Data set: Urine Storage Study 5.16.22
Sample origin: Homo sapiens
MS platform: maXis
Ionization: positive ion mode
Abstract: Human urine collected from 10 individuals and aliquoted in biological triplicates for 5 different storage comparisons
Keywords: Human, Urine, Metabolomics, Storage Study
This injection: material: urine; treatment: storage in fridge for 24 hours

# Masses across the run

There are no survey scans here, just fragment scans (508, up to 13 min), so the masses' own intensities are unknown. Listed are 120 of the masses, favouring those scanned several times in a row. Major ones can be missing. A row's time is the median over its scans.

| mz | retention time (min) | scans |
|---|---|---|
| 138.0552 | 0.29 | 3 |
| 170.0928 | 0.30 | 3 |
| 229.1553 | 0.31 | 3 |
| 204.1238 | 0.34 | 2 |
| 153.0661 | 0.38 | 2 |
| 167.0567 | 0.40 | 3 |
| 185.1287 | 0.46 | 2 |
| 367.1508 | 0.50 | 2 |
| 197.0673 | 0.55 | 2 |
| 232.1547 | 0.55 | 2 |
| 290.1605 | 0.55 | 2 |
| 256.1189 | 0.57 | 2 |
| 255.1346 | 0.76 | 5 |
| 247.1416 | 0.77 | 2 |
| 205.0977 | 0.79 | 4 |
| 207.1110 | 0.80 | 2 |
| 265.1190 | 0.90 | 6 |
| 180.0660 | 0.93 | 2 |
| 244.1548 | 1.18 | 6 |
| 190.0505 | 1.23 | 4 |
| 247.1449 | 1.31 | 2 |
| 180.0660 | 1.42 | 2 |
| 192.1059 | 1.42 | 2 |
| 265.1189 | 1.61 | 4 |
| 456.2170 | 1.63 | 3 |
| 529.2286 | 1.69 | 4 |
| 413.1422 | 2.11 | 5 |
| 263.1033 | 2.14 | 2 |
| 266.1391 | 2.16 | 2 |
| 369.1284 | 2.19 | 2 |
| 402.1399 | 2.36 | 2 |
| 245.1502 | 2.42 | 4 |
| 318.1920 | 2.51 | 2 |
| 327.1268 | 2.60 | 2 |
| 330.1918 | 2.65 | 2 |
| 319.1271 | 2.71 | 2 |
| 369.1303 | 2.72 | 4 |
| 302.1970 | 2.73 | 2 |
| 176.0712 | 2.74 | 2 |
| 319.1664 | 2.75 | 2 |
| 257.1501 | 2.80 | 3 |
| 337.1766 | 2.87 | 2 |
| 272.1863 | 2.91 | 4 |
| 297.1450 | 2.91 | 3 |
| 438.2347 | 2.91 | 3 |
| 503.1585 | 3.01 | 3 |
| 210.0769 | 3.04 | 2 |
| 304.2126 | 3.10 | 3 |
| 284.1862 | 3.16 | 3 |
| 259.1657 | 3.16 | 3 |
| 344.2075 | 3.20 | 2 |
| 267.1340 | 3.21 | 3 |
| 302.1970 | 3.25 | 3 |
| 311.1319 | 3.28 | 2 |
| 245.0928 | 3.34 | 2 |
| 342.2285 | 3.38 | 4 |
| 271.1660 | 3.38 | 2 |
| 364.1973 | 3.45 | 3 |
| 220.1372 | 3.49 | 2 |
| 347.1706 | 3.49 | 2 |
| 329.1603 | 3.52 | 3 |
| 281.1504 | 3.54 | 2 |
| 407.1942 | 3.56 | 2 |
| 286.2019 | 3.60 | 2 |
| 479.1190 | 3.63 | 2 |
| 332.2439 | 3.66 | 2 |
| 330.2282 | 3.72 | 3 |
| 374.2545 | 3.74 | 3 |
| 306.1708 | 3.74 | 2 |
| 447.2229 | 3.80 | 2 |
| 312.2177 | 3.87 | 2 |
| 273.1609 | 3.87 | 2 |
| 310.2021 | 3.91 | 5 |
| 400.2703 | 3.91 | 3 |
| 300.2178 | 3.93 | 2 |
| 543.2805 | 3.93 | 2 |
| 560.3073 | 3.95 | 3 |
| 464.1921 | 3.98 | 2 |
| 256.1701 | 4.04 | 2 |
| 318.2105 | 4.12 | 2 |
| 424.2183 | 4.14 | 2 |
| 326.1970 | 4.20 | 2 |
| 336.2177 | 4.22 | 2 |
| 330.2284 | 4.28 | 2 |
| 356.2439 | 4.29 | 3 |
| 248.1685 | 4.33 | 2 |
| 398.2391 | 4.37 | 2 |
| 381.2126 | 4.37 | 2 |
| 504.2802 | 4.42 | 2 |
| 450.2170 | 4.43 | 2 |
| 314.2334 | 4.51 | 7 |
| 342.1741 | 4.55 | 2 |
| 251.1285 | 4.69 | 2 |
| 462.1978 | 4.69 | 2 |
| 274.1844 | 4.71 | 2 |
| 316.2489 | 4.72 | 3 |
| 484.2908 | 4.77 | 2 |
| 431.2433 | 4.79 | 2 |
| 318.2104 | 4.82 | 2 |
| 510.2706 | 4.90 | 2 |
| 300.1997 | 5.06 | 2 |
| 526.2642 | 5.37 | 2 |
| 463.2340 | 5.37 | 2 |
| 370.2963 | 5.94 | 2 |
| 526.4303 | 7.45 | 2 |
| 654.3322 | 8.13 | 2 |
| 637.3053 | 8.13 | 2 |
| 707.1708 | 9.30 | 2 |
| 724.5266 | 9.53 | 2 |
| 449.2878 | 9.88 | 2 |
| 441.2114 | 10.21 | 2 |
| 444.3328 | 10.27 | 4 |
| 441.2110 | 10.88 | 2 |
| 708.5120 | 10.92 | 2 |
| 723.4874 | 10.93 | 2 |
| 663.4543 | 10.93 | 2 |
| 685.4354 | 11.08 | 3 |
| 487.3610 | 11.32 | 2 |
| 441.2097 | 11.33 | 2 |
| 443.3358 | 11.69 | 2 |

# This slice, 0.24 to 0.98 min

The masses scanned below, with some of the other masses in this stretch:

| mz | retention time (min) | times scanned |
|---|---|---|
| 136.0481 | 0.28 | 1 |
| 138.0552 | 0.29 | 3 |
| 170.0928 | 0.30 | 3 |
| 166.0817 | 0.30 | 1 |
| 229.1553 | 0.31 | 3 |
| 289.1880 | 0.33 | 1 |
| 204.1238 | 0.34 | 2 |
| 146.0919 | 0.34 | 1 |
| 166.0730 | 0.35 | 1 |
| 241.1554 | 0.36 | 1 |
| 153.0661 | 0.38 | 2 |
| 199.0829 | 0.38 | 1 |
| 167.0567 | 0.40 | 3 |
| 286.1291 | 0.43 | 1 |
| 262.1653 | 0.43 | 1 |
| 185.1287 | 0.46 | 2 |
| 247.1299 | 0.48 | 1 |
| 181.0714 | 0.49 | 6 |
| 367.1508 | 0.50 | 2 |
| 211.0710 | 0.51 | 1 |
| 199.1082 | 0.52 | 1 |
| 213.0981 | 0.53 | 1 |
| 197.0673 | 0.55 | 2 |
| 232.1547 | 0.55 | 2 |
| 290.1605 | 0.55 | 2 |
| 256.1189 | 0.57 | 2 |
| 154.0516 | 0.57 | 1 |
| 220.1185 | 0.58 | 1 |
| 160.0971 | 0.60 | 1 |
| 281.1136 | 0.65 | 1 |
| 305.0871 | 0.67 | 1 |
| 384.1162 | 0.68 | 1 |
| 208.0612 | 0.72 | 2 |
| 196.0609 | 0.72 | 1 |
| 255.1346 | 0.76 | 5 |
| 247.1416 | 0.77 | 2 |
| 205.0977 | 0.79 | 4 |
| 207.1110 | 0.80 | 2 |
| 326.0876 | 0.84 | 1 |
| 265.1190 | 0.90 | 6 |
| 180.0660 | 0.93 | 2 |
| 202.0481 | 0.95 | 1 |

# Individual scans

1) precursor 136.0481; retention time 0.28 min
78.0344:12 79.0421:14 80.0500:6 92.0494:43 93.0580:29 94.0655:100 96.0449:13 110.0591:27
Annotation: No annotation.

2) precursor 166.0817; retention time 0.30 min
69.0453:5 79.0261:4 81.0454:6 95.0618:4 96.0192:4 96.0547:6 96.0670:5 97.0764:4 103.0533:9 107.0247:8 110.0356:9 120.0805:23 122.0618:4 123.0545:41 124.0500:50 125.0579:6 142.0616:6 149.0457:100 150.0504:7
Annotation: Likely siloxane background ion. (p = 0.95)

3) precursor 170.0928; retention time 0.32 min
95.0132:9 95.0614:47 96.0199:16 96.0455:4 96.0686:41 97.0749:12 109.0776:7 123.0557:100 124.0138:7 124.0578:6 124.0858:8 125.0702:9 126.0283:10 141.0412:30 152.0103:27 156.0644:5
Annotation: Tentatively 3-methylhistidine, Cn1cncc1CC(N)C(=O)O (C7H11N3O2, [M+H]+). (p = 0.70). Class: Carboxylic acids and derivatives. This scan alone may not settle the call.
Annotated peaks:
95.0132 C5H3O2+ (C2H9N3 lost)
95.0614 C5H7N2+ (C2H5NO2 lost)
96.0199 C3H2N3O+ (C4H10O lost)
96.0455 C5H6NO+ (C2H6N2O lost)
123.0557 C6H7N2O+ (CH5NO lost)
125.0702 C6H9N2O+ (CH3NO lost)
Structure candidates for C7H11N3O2 [M+H]+, most likely first:
0.70 3-methylhistidine, Cn1cncc1CC(N)C(=O)O
0.04 1-Methyl-L-histidine, Cn1cnc(CC(N)C(=O)O)c1
0.26 none of these

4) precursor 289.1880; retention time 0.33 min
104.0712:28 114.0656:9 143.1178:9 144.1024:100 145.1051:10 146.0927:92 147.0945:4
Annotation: Fragments with one fitting formula: 146.0927 C5H12N3O2+, 144.1024 C7H14NO2+, 143.1178 C7H15N2O+, 104.0712 C4H10NO2+. Tentative formulas, best first: C12H25N4O4+ 0.19.

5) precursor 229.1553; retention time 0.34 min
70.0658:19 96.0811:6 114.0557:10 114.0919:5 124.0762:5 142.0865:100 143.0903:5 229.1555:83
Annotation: Tentatively Tmap, CC(C(=O)N1CCCC1C(=O)[O-])[N+](C)(C)C (C11H21N2O3, [M]+). (p = 0.69).
Annotated peaks:
70.0658 C4H8N+ (C7H13NO3 lost)
96.0811 C6H10N+ (C5H11NO3 lost)
114.0557 C5H8NO2+ (C6H13NO lost)
114.0919 C6H12NO+ (C5H9NO2 lost)
124.0762 C7H10NO+ (C4H11NO2 lost)
142.0865 C7H12NO2+ (C4H9NO lost)
229.1555 C11H21N2O3+ precursor
Structure candidates, most likely first:
0.69 Tmap, CC(C(=O)N1CCCC1C(=O)[O-])[N+](C)(C)C as [M]+
0.03 C[N+](C)(C)CCC(=O)N1CCCC1C(=O)O as [M]+ (in silico)
0.28 none of these

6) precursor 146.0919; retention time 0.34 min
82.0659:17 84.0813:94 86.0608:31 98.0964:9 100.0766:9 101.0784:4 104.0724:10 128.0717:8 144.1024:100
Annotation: Not annotated.

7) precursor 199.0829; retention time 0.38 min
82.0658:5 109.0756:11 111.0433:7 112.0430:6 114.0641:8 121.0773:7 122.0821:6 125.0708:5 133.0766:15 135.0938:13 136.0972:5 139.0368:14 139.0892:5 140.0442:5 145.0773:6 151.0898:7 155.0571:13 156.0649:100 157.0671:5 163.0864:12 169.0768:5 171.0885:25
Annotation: Ion formula probably C7H11N4O3+. This ion alone may not settle the call. (p = 0.84).
Annotated peaks:
82.0658 C5H8N+ (C2H3N3O3 lost)
109.0756 C6H9N2+ (CH2N2O3 lost)
125.0708 C6H9N2O+ (CH2N2O2 lost)
155.0571 C5H7N4O2+ (C2H4O lost)
171.0885 C6H11N4O2+ (CO lost)

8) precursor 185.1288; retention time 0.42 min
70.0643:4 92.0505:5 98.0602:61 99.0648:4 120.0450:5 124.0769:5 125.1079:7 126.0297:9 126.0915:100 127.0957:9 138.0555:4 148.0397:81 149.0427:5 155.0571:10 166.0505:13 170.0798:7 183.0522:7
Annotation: [M+H]+ of C9H16N2O2, probably N-[3-(2-oxopyrrolidin-1-yl)propyl]acetamide, CC(=O)NCCCN1CCCC1=O. (p = 0.74).
Annotated peaks:
70.0643 C4H8N+ pyrrolinium (proline/pyrrolidine immonium)
92.0505 C6H6N+
98.0602 C5H8NO+ (C4H9NO lost)
124.0769 C7H10NO+ (C2H7NO lost)
125.1079 C7H13N2+ (C2H4O2 lost)
126.0915 C7H12NO+ (*CCCN1CCCC1=O)
Structure candidates for C9H16N2O2 [M+H]+, most likely first:
0.74 N-[3-(2-oxopyrrolidin-1-yl)propyl]acetamide, CC(=O)NCCCN1CCCC1=O
0.26 none of these

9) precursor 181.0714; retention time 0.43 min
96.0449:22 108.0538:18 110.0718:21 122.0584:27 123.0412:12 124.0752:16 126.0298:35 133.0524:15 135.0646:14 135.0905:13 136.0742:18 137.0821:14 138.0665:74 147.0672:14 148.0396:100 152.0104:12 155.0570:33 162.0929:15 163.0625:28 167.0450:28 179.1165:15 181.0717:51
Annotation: C7H9N4O2+; most likely C7H8N4O2 as [M+H]+. No structure assigned. (p = 0.90).
Annotated peaks:
96.0449 C5H6NO+ (C2H3N3O lost)
110.0718 C5H8N3+ (C2HNO2 lost)
122.0584 C5H6N4+•
124.0752 C5H8N4+•
126.0298 C4H4N3O2+ (C3H5N lost)
136.0742 C6H8N4+•
137.0821 C6H9N4+ (CO2 lost)
138.0665 C6H8N3O+ (HNCO lost)
155.0570 C5H7N4O2+ (C2H2 lost)
163.0625 C7H7N4O+ (H2O lost)
181.0717 C7H9N4O2+ precursor
Structure candidates for C7H8N4O2 [M+H]+, most likely first:
0.21 Theobromine, Cn1cnc2c1c(=O)[nH]c(=O)n2C
0.79 none of these

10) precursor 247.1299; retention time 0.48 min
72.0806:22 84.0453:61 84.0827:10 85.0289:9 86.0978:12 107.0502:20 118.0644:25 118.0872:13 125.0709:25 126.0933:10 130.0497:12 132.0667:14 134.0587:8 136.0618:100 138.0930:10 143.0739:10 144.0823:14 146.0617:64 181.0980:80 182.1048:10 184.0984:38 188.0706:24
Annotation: Ion formula C10H19N2O5+; adduct and structure open. This scan alone may not settle the call.

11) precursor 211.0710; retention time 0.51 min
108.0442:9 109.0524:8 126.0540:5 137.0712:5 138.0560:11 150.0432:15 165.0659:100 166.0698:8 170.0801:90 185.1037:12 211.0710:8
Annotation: C9H11N2O4+; most likely C9H10N2O4 as [M+H]+. No structure assigned. (p = 0.81). Class: Carboxylic acids and derivatives.
Annotated peaks:
108.0442 C6H6NO+ (C3H5NO3 lost)
137.0712 C7H9N2O+ (C2H2O3 lost)
138.0560 C7H8NO2+ (C2H3NO2 lost)
150.0432 C7H6N2O2+•
165.0659 C8H9N2O2+ (CH2O2 lost)
211.0710 C9H11N2O4+ precursor
Structure candidates for C9H10N2O4 [M+H]+, most likely first:
0.24 2-[(1-methyl-6-oxopyridine-3-carbonyl)amino]acetic acid, Cn1cc(C(=O)NCC(=O)O)ccc1=O
0.76 none of these

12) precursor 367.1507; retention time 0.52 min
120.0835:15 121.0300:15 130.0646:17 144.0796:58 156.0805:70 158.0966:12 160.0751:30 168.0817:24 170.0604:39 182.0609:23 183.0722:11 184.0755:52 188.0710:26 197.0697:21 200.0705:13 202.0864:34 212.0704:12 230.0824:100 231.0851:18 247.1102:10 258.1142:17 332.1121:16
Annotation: Fragments with one fitting formula: 168.0817 C12H10N+, 158.0966 C11H12N+.

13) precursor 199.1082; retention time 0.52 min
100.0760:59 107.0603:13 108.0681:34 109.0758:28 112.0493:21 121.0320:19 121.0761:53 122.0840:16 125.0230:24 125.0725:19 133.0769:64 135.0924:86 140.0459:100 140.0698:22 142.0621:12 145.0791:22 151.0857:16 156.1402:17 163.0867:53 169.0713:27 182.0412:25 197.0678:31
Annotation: C9H15N2O3+; most likely C9H14N2O3 as [M+H]+. No structure assigned. (p = 0.91).
Annotated peaks:
100.0760 C5H10NO+ (C4H5NO2 lost)
107.0603 C6H7N2+ (C3H8O3 lost)
108.0681 C6H8N2+•
109.0758 C6H9N2+ (C3H6O3 lost)
121.0761 C7H9N2+ (C2H6O3 lost)
122.0840 C7H10N2+•
125.0230 C6H5O3+ (C3H10N2 lost)
133.0769 C8H9N2+
135.0924 C8H11N2+ (CH2O2 + H2O lost)
163.0867 C9H11N2O+ (2 H2O lost)
Structure candidates for C9H14N2O3 [M+H]+, most likely first:
0.45 2-Methyl-3-(2',3',4'-trihydroxybutyl)pyrazine, Cc1nccnc1CC(O)C(O)CO
0.12 4-(6-methylpyrazin-2-yl)butane-1,2,3-triol, Cc1cncc(CC(O)C(O)CO)n1
0.43 none of these

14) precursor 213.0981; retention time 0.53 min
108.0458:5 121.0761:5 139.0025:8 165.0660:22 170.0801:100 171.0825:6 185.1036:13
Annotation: Tentatively CN(C=O)c1c(N)n(C)c(=O)n(C)c1=O (C8H12N4O3, [M+H]+). (p = 0.50).
Annotated peaks:
121.0761 C7H9N2+ (CH4N2O3 lost)
170.0801 C6H10N4O2+•
185.1036 C7H13N4O2+ (CO lost)
Structure candidates for C8H12N4O3 [M+H]+, most likely first:
0.50 CN(C=O)c1c(N)n(C)c(=O)n(C)c1=O
0.50 none of these

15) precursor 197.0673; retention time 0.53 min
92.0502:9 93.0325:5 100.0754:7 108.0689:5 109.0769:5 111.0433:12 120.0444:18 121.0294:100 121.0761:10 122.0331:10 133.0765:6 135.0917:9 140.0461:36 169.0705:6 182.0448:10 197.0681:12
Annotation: Ion formula C7H9N4O3+; adduct and structure open.

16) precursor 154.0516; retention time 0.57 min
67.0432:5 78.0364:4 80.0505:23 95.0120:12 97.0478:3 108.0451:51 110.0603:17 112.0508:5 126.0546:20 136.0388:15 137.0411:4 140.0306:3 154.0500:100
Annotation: Losses from the precursor: CH2O2 to 108.0451, C2H2O3 to 80.0505. Fragments with one fitting formula: 110.0603 C6H8NO+, 108.0451 C6H6NO+.

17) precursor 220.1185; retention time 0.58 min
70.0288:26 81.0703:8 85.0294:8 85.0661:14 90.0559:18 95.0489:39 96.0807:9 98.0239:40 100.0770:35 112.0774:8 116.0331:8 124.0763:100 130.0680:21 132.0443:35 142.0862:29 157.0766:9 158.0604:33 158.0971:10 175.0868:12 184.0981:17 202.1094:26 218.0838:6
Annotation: [M+H]+ of C9H17NO5, probably pantothenic acid, CC(C)(CO)C(O)C(=O)NCCC(=O)O. (p = 0.80). Class: Organooxygen compounds.
Annotated peaks:
70.0288 C3H4NO+ (C6H14O4 lost)
81.0703 C6H9+ (C3H9NO5 lost)
85.0294 C4H5O2+ (C5H13NO3 lost)
90.0559 C3H8NO2+ (C6H10O3 lost)
95.0489 C6H7O+
96.0807 C6H10N+ (C3H8O5 lost)
98.0239 C4H4NO2+
124.0763 C7H10NO+
132.0443 C8H6NO+
142.0862 C7H12NO2+ (C2H6O3 lost)
184.0981 C9H14NO3+ (2 H2O lost)
Structure candidates for C9H17NO5 [M+H]+, most likely first:
0.80 pantothenic acid, CC(C)(CO)C(O)C(=O)NCCC(=O)O
0.03 3-[(3,5-dihydroxy-3-methylpentanoyl)amino]propanoic acid, CC(O)(CCO)CC(=O)NCCC(=O)O
0.17 none of these

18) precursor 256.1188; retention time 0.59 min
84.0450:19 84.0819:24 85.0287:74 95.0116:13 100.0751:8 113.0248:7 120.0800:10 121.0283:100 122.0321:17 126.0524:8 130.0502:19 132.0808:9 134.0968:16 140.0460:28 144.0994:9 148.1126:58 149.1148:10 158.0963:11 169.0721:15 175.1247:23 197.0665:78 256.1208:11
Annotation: Tentatively 2-furoylcarnitine, C[N+](C)(C)CC(CC(=O)[O-])OC(=O)c1ccco1 (C12H17NO5, [M+H]+). This scan alone may not settle the call. (p = 0.57).
Annotated peaks:
84.0450 C4H6NO+ (C8H12O4 lost)
84.0819 C5H10N+ (C7H8O5 lost)
85.0287 C4H5O2+ (C8H13NO3 lost)
100.0751 C5H10NO+ (C7H8O4 lost)
121.0283 C7H5O2+ (C5H13NO3 lost)
130.0502 C5H8NO3+ (C7H10O2 lost)
132.0808 C9H10N+ (C3H8O5 lost)
134.0968 C9H12N+ (C3H6O5 lost)
148.1126 C10H14N+ (C2H4O5 lost)
158.0963 C11H12N+
256.1208 C12H18NO5+ precursor
Structure candidates for C12H17NO5 [M+H]+, most likely first:
0.57 2-furoylcarnitine, C[N+](C)(C)CC(CC(=O)[O-])OC(=O)c1ccco1
0.43 none of these

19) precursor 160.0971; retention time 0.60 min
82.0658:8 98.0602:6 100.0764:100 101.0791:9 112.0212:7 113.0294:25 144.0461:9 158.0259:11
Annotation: C7H14NO3+; most likely C7H13NO3 as [M+H]+. No structure assigned. This scan alone may not settle the call. (p = 0.93).
Annotated peaks:
82.0658 C5H8N+ (C2H6O3 lost)
98.0602 C5H8NO+ (C2H6O2 lost)
100.0764 C5H10NO+ (C2H4O2 lost)
Structure candidates for C7H13NO3 [M+H]+, most likely first:
0.34 C2:0 N-Acyl 5-aminovaleric acid, CC(=O)NCCCCC(=O)O
0.03 3-morpholin-4-ylpropanoic acid, O=C(O)CCN1CCOCC1
0.63 none of these

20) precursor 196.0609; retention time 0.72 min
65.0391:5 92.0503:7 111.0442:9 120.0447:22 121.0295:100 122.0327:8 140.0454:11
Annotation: C9H10NO4+; most likely C9H9NO4 as [M+H]+. No structure assigned. This scan alone may not settle the call. (p = 0.90).
Annotated peaks:
65.0391 C5H5+ (C4H5NO4 lost)
92.0503 C6H6N+ (C3H4O4 lost)
111.0442 C6H7O2+ (C3H3NO2 lost)
120.0447 C7H6NO+ (C2H4O3 lost)
121.0295 C7H5O2+ (C2H5NO2 lost)
Structure candidates for C9H9NO4 [M+H]+, most likely first:
0.06 Salicyluric acid, O=C(O)CNC(=O)c1ccccc1O
0.03 4-Hydroxyhippuric acid, O=C(O)CNC(=O)c1ccc(O)cc1
0.03 m-Hydroxyhippuric acid, O=C(O)CNC(=O)c1cccc(O)c1
0.88 none of these

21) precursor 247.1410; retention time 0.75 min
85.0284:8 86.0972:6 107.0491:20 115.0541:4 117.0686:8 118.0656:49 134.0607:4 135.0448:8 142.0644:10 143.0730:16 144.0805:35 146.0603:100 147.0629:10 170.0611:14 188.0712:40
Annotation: Fragments with one fitting formula: 107.0491 C7H7O+, 85.0284 C4H5O2+.

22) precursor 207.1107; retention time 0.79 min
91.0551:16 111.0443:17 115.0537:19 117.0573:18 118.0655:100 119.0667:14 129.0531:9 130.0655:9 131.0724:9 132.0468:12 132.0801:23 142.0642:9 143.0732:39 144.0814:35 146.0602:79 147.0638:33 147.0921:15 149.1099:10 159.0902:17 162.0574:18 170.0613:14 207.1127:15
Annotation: Ion formula C9H16N2NaO2+; adduct and structure open. This ion alone may not settle the call.

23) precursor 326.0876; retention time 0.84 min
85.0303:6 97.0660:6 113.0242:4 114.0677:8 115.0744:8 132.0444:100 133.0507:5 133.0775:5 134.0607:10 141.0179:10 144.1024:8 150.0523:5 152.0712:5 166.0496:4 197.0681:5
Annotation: C14H16NO8+; most likely C14H15NO8 as [M+H]+. No structure assigned. (p = 0.88).
Annotated peaks:
113.0242 C5H5O3+
132.0444 C8H6NO+ (C6H10O7 lost)
133.0507 C5H9O4+ (C9H7NO4 lost)
134.0607 C8H8NO+ (C6H8O7 lost)
141.0179 C6H5O4+ (C8H11NO4 lost)
152.0712 C8H10NO2+ (C6H6O6 lost)
166.0496 C8H8NO3+ (C6H8O5 lost)
Structure candidates for C14H15NO8 [M+H]+, most likely first:
0.20 O=C1Nc2ccccc2C1OC1OC(C(=O)O)C(O)C(O)C1O (in silico)
0.04 Dihyroxy-1H-indole glucuronide I, O=C(O)C1OC(Oc2cc3[nH]ccc3cc2O)C(O)C(O)C1O
0.76 none of these

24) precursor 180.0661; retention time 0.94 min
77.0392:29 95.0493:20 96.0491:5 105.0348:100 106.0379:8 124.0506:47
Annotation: Ion formula probably C9H10NO3+. This ion alone may not settle the call.

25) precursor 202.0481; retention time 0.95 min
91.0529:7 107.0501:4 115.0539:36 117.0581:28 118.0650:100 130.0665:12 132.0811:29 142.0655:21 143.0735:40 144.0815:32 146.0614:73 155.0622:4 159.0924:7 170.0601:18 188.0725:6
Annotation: Ion formula probably C9H9NNaO3+. Possibly formed in the source.

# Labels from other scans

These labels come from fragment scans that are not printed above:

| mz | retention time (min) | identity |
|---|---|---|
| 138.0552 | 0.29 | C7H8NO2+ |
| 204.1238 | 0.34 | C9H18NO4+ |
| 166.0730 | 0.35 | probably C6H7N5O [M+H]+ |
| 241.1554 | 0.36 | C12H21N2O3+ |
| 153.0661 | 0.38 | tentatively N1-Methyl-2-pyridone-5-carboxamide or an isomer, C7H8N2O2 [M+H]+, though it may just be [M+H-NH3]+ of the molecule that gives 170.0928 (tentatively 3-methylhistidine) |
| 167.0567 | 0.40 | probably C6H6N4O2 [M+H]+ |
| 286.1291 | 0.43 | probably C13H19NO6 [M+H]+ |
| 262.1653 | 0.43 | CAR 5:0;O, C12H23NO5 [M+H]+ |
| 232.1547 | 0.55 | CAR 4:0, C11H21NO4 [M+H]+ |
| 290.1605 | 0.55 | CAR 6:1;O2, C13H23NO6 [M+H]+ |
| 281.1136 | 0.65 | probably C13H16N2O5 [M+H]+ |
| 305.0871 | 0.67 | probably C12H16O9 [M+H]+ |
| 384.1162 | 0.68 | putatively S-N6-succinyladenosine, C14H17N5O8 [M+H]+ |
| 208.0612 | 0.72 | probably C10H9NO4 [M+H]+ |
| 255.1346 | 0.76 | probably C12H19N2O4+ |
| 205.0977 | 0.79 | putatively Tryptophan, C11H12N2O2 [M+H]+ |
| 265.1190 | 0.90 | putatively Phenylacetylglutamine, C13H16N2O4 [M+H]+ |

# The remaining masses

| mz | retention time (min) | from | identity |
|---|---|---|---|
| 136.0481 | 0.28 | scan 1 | unlabelled |
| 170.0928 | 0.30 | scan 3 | tentatively 3-methylhistidine, C7H11N3O2 [M+H]+ |
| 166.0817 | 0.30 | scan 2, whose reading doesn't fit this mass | unlabelled |
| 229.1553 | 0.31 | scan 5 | tentatively Tmap, C11H21N2O3 [M]+ |
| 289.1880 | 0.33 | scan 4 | unlabelled |
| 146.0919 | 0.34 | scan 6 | unlabelled |
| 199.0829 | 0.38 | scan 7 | tentatively C7H11N4O3+ |
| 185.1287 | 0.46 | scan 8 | likely N-[3-(2-oxopyrrolidin-1-yl)propyl]acetamide, C9H16N2O2 [M+H]+ |
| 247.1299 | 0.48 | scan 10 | probably C10H19N2O5+ |
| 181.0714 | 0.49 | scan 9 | probably C7H8N4O2 [M+H]+ |
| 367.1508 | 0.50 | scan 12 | unlabelled |
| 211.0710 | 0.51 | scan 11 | probably C9H10N2O4 [M+H]+ |
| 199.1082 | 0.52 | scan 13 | probably C9H14N2O3 [M+H]+ |
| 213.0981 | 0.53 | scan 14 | tentatively CN(C=O)c1c(N)n(C)c(=O)n(C)c1=O, C8H12N4O3 [M+H]+ |
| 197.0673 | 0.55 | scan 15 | probably C7H9N4O3+ |
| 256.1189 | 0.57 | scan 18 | tentatively 2-furoylcarnitine, C12H17NO5 [M+H]+ |
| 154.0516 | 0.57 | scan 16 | unlabelled |
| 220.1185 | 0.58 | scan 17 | likely pantothenic acid, C9H17NO5 [M+H]+ |
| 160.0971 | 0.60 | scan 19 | probably C7H13NO3 [M+H]+ |
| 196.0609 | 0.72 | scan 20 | probably C9H9NO4 [M+H]+ |
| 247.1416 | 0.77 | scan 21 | unlabelled |
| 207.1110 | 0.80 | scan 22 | probably C9H16N2NaO2+ |
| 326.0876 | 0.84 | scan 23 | probably C14H15NO8 [M+H]+ |
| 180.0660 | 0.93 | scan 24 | tentatively C9H10NO3+ |
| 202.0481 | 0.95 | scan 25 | tentatively C9H9NNaO3+ |